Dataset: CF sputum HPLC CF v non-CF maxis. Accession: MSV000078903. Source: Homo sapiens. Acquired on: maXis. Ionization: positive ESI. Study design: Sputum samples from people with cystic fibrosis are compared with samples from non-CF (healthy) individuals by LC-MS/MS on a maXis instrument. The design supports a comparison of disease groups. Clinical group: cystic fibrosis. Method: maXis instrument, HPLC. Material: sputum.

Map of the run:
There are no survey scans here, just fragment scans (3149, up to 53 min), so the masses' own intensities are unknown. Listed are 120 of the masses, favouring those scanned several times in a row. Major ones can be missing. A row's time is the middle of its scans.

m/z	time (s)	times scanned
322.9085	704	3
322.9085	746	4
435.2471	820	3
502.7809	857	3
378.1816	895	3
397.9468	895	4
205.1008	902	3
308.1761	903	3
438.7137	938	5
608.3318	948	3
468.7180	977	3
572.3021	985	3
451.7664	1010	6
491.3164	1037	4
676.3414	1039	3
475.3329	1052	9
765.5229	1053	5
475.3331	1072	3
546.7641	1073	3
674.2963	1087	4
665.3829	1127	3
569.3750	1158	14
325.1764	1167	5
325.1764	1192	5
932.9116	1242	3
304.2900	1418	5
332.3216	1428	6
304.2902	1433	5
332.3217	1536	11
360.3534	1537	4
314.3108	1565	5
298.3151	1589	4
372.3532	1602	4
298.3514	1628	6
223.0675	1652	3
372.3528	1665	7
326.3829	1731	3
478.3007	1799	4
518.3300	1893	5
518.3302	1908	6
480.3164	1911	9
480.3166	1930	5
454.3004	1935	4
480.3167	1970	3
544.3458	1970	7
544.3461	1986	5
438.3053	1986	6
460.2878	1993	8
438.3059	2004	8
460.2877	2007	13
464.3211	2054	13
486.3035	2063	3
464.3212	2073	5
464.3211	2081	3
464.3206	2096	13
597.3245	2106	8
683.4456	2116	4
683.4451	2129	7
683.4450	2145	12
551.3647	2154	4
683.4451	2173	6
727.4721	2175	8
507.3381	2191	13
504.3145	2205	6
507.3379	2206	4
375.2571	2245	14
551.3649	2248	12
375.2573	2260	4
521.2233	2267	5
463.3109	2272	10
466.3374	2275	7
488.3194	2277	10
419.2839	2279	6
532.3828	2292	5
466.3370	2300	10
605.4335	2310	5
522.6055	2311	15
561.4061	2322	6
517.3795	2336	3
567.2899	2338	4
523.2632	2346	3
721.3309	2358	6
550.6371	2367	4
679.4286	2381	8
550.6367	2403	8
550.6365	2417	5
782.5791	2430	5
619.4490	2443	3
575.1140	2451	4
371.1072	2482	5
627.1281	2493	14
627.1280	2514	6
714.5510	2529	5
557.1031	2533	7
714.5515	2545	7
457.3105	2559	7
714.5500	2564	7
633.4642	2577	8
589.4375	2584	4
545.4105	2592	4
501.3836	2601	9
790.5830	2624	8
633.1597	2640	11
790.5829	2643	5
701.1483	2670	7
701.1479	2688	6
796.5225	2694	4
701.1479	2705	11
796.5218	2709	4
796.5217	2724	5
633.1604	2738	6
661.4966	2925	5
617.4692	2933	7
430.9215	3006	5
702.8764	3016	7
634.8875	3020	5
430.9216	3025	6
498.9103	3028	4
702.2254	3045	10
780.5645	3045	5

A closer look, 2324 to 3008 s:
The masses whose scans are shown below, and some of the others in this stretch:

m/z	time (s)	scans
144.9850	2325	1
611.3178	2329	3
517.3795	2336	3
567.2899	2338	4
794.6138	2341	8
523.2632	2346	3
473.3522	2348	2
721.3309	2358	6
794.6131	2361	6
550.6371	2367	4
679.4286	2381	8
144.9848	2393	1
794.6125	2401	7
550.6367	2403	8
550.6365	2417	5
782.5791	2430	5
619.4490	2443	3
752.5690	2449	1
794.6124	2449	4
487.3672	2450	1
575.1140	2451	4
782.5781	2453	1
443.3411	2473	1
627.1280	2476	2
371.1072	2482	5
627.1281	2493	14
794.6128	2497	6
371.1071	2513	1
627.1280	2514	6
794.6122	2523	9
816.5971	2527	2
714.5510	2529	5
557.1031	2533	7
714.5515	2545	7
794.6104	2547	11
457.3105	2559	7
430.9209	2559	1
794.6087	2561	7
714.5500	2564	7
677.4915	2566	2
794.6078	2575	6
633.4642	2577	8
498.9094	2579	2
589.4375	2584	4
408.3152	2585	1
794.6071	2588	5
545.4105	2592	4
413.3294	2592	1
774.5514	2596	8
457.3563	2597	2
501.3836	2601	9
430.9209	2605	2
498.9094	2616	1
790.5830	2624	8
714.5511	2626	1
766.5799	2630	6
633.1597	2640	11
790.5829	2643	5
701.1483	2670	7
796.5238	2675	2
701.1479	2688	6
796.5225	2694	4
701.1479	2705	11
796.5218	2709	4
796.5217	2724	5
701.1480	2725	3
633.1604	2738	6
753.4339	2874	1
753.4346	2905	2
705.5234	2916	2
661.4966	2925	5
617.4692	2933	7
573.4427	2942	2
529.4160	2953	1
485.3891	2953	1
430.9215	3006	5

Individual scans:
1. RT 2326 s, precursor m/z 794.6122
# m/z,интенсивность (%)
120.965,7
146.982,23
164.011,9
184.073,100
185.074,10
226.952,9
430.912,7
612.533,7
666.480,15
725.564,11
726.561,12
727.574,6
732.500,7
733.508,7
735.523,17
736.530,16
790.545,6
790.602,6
Tentative composition C46H85NO7P+.
Peak assignments:
m/z 612.533 C40H70NO3+
m/z 666.480 C38H69NO6P+
m/z 735.523 C43H76O7P+ (C3H9N lost)
m/z 736.530 C42H75NO7P+ (C4H10 lost)

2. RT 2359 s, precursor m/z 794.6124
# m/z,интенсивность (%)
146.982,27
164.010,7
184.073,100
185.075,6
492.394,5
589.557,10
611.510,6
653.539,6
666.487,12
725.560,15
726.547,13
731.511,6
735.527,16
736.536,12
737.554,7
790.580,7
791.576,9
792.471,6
Tentatively the lipid LPC 38:5 (C46H84NO7P, [M+H]+).
Peak assignments:
m/z 146.982 C4H4O4P+
m/z 164.010 C4H7NO4P+
m/z 184.073 C5H15NO4P+
m/z 589.557 C39H73O3+
m/z 666.487 C38H69NO6P+
m/z 726.547 C41H77NO7P+ (C5H8 lost)
m/z 735.527 C43H76O7P+ (C3H9N lost)

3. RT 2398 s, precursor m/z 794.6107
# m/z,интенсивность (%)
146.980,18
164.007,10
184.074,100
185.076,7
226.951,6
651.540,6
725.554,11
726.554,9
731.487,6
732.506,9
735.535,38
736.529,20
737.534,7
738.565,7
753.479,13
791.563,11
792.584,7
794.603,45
Tentative composition C46H85NO7P+.
Peak assignments:
m/z 726.554 C45H77NO4P+
m/z 735.535 C43H76O7P+ (C3H9N lost)
m/z 736.529 C42H75NO7P+ (C4H10 lost)
m/z 794.603 C46H85NO7P+ precursor

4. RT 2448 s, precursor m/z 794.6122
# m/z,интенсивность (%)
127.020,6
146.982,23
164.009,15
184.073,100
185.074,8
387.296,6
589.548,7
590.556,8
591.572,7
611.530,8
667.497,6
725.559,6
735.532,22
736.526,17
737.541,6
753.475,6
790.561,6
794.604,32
Tentative composition C46H85NO7P+.
Peak assignments:
m/z 164.009 C4H7NO4P+
m/z 591.572 C39H75O3+
m/z 667.497 C39H72O6P+
m/z 735.532 C43H76O7P+ (C3H9N lost)
m/z 736.526 C42H75NO7P+ (C4H10 lost)
m/z 737.541 C43H78O7P+ (C3H7N lost)
m/z 794.604 C46H85NO7P+ precursor

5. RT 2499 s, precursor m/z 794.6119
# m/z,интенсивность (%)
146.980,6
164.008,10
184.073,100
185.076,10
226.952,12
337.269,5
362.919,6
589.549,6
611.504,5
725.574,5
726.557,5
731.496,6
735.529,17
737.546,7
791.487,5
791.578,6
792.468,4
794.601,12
Tentatively the lipid PC O-38:5 (C46H84NO7P, [M+H]+). This scan alone may not settle the call.
Peak assignments:
m/z 337.269 C21H37O3+
m/z 735.529 C43H76O7P+ (C3H9N lost)
m/z 737.546 C43H78O7P+ (C3H7N lost)
m/z 794.601 C46H85NO7P+ precursor

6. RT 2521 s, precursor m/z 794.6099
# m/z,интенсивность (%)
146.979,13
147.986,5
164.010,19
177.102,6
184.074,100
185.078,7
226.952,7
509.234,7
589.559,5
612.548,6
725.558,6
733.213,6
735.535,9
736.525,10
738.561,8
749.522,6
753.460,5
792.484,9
Tentative composition C46H85NO7P+.
Peak assignments:
m/z 164.010 C4H7NO4P+
m/z 589.559 C39H73O3+
m/z 735.535 C43H76O7P+ (C3H9N lost)
m/z 736.525 C42H75NO7P+ (C4H10 lost)

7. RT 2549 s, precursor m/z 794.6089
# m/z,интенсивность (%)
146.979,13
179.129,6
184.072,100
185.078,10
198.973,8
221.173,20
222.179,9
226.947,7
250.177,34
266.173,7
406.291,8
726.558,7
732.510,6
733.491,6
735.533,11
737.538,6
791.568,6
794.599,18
Tentative composition C46H85NO7P+.
Peak assignments:
m/z 179.129 C8H19O4+
m/z 184.072 C5H15NO4P+
m/z 221.173 C11H25O4+
m/z 250.177 C15H24NO2+
m/z 266.173 C15H24NO3+
m/z 735.533 C43H76O7P+ (C3H9N lost)
m/z 737.538 C43H78O7P+ (C3H7N lost)
m/z 794.599 C46H85NO7P+ precursor

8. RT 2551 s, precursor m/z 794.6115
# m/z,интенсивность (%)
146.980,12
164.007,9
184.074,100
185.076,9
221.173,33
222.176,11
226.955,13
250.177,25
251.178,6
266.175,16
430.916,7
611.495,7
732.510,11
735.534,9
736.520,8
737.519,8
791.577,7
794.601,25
Tentatively the lipid PC O-38:5 (C46H84NO7P, [M+H]+). This scan alone may not settle the call.
Peak assignments:
m/z 221.173 C11H25O4+
m/z 266.175 C15H24NO3+
m/z 735.534 C43H76O7P+ (C3H9N lost)
m/z 736.520 C42H75NO7P+ (C4H10 lost)
m/z 794.601 C46H85NO7P+ precursor

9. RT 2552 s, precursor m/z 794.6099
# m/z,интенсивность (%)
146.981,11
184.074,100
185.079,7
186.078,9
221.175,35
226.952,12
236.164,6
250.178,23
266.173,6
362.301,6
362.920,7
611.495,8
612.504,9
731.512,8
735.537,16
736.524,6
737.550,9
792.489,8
Tentatively the lipid PC O-38:5 (C46H84NO7P, [M+H]+).
Peak assignments:
m/z 221.175 C11H25O4+
m/z 236.164 C14H22NO2+
m/z 250.178 C15H24NO2+
m/z 266.173 C15H24NO3+
m/z 735.537 C43H76O7P+ (C3H9N lost)
m/z 736.524 C42H75NO7P+ (C4H10 lost)
m/z 737.550 C43H78O7P+ (C3H7N lost)

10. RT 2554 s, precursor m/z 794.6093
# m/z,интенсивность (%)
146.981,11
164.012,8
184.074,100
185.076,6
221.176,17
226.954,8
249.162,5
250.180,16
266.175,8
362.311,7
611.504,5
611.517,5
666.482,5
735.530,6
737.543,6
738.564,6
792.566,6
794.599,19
Likely formula C46H84NO7P ([M+H]+, ion C46H85NO7P+). Class: Glycerophospholipids.
Peak assignments:
m/z 221.176 C11H25O4+
m/z 250.180 C15H24NO2+
m/z 266.175 C15H24NO3+
m/z 666.482 C38H69NO6P+
m/z 735.530 C43H76O7P+ (C3H9N lost)
m/z 737.543 C43H78O7P+ (C3H7N lost)
m/z 794.599 C46H85NO7P+ precursor

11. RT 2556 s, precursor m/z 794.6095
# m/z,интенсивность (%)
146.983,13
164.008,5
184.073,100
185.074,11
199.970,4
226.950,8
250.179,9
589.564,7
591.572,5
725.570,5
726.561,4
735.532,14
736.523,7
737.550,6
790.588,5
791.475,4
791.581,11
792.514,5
Tentative composition C46H85NO7P+.
Peak assignments:
m/z 146.983 C4H4O4P+
m/z 250.179 C15H24NO2+
m/z 591.572 C39H75O3+
m/z 735.532 C43H76O7P+ (C3H9N lost)
m/z 736.523 C42H75NO7P+ (C4H10 lost)
m/z 737.550 C43H78O7P+ (C3H7N lost)

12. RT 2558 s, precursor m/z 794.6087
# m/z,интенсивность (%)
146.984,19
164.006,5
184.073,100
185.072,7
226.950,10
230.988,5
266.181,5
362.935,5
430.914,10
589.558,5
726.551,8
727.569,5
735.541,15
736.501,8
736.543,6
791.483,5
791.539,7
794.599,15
Tentative composition C46H85NO7P+.
Peak assignments:
m/z 146.984 C4H4O4P+
m/z 589.558 C39H73O3+
m/z 726.551 C45H77NO4P+
m/z 794.599 C46H85NO7P+ precursor

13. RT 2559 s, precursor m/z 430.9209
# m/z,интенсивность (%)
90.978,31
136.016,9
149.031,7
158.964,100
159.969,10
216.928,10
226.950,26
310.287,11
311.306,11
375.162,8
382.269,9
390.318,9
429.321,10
Likely inorganic or metal-containing ion.

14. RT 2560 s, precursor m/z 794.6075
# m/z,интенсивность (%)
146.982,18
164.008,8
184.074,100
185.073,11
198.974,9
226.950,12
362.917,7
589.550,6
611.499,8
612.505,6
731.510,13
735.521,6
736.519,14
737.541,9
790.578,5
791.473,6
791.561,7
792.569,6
Likely formula C46H84NO7P ([M+H]+, ion C46H85NO7P+). Class: Glycerophospholipids.
Peak assignments:
m/z 146.982 C4H4O4P+
m/z 736.519 C42H75NO7P+ (C4H10 lost)
m/z 737.541 C43H78O7P+ (C3H7N lost)

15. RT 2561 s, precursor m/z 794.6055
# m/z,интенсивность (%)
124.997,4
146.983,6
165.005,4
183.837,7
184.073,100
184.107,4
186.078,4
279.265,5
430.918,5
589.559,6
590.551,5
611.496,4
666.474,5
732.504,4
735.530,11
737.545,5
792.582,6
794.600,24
Likely the lipid PC O-38:5 (C46H84NO7P, [M+H]+).
Peak assignments:
m/z 146.983 C4H4O4P+
m/z 184.073 C5H15NO4P+
m/z 279.265 C19H35O+
m/z 589.559 C39H73O3+
m/z 590.551 C38H72NO3+
m/z 735.530 C43H76O7P+ (C3H9N lost)
m/z 737.545 C43H78O7P+ (C3H7N lost)
m/z 794.600 C46H85NO7P+ precursor

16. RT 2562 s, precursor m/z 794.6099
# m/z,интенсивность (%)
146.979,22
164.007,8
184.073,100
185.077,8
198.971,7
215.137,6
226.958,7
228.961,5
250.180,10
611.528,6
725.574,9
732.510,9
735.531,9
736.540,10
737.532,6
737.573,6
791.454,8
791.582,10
Tentative composition C46H85NO7P+.
Peak assignments:
m/z 250.180 C15H24NO2+
m/z 735.531 C43H76O7P+ (C3H9N lost)

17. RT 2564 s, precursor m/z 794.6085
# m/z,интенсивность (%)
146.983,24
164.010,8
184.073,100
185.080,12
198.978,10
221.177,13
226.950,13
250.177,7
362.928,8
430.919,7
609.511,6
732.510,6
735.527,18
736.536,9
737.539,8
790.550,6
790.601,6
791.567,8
Likely formula C46H84NO7P ([M+H]+, ion C46H85NO7P+). Class: Glycerophospholipids.
Peak assignments:
m/z 146.983 C4H4O4P+
m/z 164.010 C4H7NO4P+
m/z 185.080 C9H13O4+
m/z 198.978 C7H4O5P+
m/z 735.527 C43H76O7P+ (C3H9N lost)
m/z 737.539 C43H78O7P+ (C3H7N lost)

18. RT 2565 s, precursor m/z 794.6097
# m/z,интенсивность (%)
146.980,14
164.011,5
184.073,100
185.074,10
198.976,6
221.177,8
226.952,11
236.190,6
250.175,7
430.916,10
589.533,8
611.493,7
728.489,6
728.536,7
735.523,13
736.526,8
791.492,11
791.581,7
Tentative composition C46H85NO7P+.
Peak assignments:
m/z 728.536 C44H75NO5P+
m/z 735.523 C43H76O7P+ (C3H9N lost)
m/z 736.526 C42H75NO7P+ (C4H10 lost)

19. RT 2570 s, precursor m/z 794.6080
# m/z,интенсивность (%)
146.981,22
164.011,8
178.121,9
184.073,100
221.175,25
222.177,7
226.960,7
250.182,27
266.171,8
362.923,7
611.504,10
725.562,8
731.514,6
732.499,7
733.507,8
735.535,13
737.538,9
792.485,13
Tentatively the lipid PC O-38:5 (C46H84NO7P, [M+H]+). This scan alone may not settle the call.
Peak assignments:
m/z 178.121 C11H16NO+
m/z 221.175 C11H25O4+
m/z 250.182 C15H24NO2+
m/z 735.535 C43H76O7P+ (C3H9N lost)
m/z 737.538 C43H78O7P+ (C3H7N lost)

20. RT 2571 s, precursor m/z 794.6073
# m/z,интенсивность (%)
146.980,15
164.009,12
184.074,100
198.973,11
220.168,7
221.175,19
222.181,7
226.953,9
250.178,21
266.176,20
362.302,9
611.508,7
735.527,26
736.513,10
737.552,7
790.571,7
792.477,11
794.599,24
Tentative composition C46H85NO7P+.
Peak assignments:
m/z 164.009 C4H7NO4P+
m/z 220.168 C14H22NO+
m/z 221.175 C11H25O4+
m/z 250.178 C15H24NO2+
m/z 266.176 C15H24NO3+
m/z 362.302 C23H40NO2+
m/z 735.527 C43H76O7P+ (C3H9N lost)
m/z 737.552 C43H78O7P+ (C3H7N lost)
m/z 794.599 C46H85NO7P+ precursor

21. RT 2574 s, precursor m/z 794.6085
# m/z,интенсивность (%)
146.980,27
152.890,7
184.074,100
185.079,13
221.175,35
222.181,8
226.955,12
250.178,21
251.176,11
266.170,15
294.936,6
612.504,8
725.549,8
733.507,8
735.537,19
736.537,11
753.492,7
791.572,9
Tentative composition C46H85NO7P+. This scan alone may not settle the call.
Peak assignments:
m/z 221.175 C11H25O4+
m/z 250.178 C15H24NO2+
m/z 725.549 C42H78O7P+ (C4H7N lost)
m/z 735.537 C43H76O7P+ (C3H9N lost)

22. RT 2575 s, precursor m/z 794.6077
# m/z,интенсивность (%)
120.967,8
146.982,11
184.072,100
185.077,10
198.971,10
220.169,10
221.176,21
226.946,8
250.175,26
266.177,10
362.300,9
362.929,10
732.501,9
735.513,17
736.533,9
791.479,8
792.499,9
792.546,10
Tentatively the lipid PC O-38:5 (C46H84NO7P, [M+H]+).
Peak assignments:
m/z 120.967 C2H2O4P+
m/z 146.982 C4H4O4P+
m/z 184.072 C5H15NO4P+
m/z 220.169 C14H22NO+
m/z 736.533 C42H75NO7P+ (C4H10 lost)

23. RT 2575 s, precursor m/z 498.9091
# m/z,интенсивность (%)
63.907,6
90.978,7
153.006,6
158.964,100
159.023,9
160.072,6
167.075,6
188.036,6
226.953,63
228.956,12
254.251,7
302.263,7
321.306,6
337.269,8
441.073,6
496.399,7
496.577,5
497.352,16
Likely inorganic or metal-containing ion. This scan alone may not settle the call.

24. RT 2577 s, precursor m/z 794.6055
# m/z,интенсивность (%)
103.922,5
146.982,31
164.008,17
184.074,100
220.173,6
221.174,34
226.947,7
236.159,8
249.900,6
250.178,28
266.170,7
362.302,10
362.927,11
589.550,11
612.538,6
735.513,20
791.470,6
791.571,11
Tentatively the lipid PC O-38:5 (C46H84NO7P, [M+H]+).
Peak assignments:
m/z 146.982 C4H4O4P+
m/z 164.008 C4H7NO4P+
m/z 221.174 C11H25O4+
m/z 250.178 C15H24NO2+
m/z 362.302 C23H40NO2+

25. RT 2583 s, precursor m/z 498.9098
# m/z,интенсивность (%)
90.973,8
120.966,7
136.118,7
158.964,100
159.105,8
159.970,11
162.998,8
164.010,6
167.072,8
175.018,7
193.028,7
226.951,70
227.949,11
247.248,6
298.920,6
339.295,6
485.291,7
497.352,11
Likely inorganic or metal-containing ion.

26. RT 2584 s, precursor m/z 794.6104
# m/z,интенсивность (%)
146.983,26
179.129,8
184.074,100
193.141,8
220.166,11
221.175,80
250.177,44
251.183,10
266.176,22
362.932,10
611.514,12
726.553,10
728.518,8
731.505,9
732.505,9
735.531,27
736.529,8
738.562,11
Tentative composition C46H85NO7P+. This scan alone may not settle the call.
Peak assignments:
m/z 146.983 C4H4O4P+
m/z 179.129 C8H19O4+
m/z 193.141 C9H21O4+
m/z 221.175 C11H25O4+
m/z 266.176 C15H24NO3+
m/z 726.553 C45H77NO4P+
m/z 735.531 C43H76O7P+ (C3H9N lost)
m/z 736.529 C42H75NO7P+ (C4H10 lost)

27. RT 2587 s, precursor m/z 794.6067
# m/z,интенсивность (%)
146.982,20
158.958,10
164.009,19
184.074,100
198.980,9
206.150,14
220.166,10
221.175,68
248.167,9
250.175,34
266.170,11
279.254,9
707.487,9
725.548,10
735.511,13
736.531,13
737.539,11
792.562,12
Tentative composition C46H85NO7P+.
Peak assignments:
m/z 164.009 C4H7NO4P+
m/z 198.980 C7H4O5P+
m/z 221.175 C11H25O4+
m/z 725.548 C42H78O7P+ (C4H7N lost)
m/z 736.531 C42H75NO7P+ (C4H10 lost)
m/z 737.539 C43H78O7P+ (C3H7N lost)

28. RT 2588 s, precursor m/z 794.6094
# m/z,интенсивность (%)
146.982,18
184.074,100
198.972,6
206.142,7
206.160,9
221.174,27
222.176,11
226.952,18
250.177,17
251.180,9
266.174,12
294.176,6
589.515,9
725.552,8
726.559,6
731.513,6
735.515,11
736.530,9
Tentative composition C46H85NO7P+.
Peak assignments:
m/z 146.982 C4H4O4P+
m/z 221.174 C11H25O4+
m/z 250.177 C15H24NO2+
m/z 251.180 C19H23+
m/z 266.174 C15H24NO3+
m/z 736.530 C42H75NO7P+ (C4H10 lost)

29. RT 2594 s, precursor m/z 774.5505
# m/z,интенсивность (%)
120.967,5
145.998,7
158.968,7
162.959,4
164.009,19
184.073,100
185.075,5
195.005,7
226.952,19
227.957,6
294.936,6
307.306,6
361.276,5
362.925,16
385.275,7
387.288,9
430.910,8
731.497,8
Tentative composition C45H77NO7P+. This spectrum alone may not be enough to confirm it.
Peak assignments:
m/z 120.967 C2H2O4P+
m/z 145.998 C4H5NO3P+
m/z 158.968 CH4O7P+
m/z 164.009 C4H7NO4P+
m/z 387.288 C25H39O3+
m/z 731.497 C43H72O7P+ (C2H5N lost)

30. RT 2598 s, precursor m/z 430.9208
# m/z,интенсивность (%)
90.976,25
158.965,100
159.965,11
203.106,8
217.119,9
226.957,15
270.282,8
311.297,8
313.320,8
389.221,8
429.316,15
Likely inorganic or metal-containing ion.

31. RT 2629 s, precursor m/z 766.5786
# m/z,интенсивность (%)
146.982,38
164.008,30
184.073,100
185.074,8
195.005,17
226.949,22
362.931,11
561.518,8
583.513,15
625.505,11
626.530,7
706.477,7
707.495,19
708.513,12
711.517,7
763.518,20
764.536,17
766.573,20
Tentative composition C44H81NO7P+. This scan alone may not settle the call.
Peak assignments:
m/z 146.982 C4H4O4P+
m/z 164.008 C4H7NO4P+
m/z 184.073 C5H15NO4P+
m/z 707.495 C41H72O7P+ (C3H9N lost)
m/z 766.573 C44H81NO7P+ precursor

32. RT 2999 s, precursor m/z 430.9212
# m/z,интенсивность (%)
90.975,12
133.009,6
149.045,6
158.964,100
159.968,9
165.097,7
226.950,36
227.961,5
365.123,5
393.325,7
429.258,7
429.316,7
Likely inorganic or metal-containing ion.

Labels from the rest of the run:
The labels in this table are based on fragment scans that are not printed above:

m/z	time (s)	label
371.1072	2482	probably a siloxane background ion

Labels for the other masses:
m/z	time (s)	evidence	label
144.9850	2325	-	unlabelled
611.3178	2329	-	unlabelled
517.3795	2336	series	likely an ethoxylated polymer, one of a series 44.026 Da apart in neutral mass
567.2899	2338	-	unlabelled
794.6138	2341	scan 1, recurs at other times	tentatively C46H85NO7P+ (perhaps background, or a peak's tail)
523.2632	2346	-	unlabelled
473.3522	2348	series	likely an ethoxylated polymer, one of a series 44.026 Da apart in neutral mass
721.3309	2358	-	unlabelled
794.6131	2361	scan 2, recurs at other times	tentatively LPC 38:5, C46H84NO7P [M+H]+ (perhaps background, or a peak's tail)
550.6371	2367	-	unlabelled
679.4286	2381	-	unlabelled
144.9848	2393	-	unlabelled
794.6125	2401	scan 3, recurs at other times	tentatively C46H85NO7P+ (perhaps background, or a peak's tail)
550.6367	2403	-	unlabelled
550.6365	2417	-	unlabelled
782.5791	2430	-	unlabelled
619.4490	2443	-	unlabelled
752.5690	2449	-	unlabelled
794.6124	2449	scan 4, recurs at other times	tentatively C46H85NO7P+ (perhaps background, or a peak's tail)
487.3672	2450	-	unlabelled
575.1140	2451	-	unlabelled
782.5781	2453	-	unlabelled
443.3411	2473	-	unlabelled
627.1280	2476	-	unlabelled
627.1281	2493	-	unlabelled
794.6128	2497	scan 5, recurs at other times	tentatively PC O-38:5, C46H84NO7P [M+H]+ (perhaps background, or a peak's tail)
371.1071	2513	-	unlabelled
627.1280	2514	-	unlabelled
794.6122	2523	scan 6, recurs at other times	tentatively C46H85NO7P+ (perhaps background, or a peak's tail)
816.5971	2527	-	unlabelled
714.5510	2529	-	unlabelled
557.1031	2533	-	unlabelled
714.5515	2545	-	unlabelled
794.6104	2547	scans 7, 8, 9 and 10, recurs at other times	tentatively PC O-38:5, C46H84NO7P [M+H]+ (perhaps background, or a peak's tail)
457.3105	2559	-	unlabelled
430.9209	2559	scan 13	probably an inorganic or metal-containing ion
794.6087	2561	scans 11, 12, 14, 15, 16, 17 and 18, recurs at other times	likely PC O-38:5, C46H84NO7P [M+H]+ (perhaps background, or a peak's tail)
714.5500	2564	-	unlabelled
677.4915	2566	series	likely an ethoxylated polymer, one of a series 44.026 Da apart in neutral mass
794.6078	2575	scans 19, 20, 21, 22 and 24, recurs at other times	tentatively PC O-38:5, C46H84NO7P [M+H]+ (perhaps background, or a peak's tail)
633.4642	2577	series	likely an ethoxylated polymer, one of a series 44.026 Da apart in neutral mass
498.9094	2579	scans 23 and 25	probably an inorganic or metal-containing ion
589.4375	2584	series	likely an ethoxylated polymer, one of a series 44.026 Da apart in neutral mass
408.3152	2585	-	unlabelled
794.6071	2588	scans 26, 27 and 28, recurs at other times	tentatively C46H85NO7P+ (perhaps background, or a peak's tail)
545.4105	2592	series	likely an ethoxylated polymer, one of a series 44.026 Da apart in neutral mass
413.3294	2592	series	likely an ethoxylated polymer, one of a series 44.026 Da apart in neutral mass
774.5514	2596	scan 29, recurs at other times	tentatively C45H77NO7P+ (perhaps background, or a peak's tail)
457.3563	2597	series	likely an ethoxylated polymer, one of a series 44.026 Da apart in neutral mass
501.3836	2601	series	likely an ethoxylated polymer, one of a series 44.026 Da apart in neutral mass
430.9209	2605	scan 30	probably an inorganic or metal-containing ion
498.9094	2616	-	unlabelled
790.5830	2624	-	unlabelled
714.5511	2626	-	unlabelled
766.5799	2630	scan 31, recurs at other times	tentatively C44H81NO7P+ (perhaps background, or a peak's tail)
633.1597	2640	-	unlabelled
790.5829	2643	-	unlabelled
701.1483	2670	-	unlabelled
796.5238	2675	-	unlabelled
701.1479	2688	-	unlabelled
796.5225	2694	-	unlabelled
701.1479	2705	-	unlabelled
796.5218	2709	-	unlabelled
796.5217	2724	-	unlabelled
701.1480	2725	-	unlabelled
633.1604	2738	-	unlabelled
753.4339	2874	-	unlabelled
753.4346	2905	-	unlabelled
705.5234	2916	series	likely an ethoxylated polymer, one of a series 44.026 Da apart in neutral mass
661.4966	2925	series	likely an ethoxylated polymer, one of a series 44.026 Da apart in neutral mass
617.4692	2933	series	likely an ethoxylated polymer, one of a series 44.026 Da apart in neutral mass
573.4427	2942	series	likely an ethoxylated polymer, one of a series 44.026 Da apart in neutral mass
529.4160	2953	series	likely an ethoxylated polymer, one of a series 44.026 Da apart in neutral mass
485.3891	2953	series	likely an ethoxylated polymer, one of a series 44.026 Da apart in neutral mass
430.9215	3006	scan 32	probably an inorganic or metal-containing ion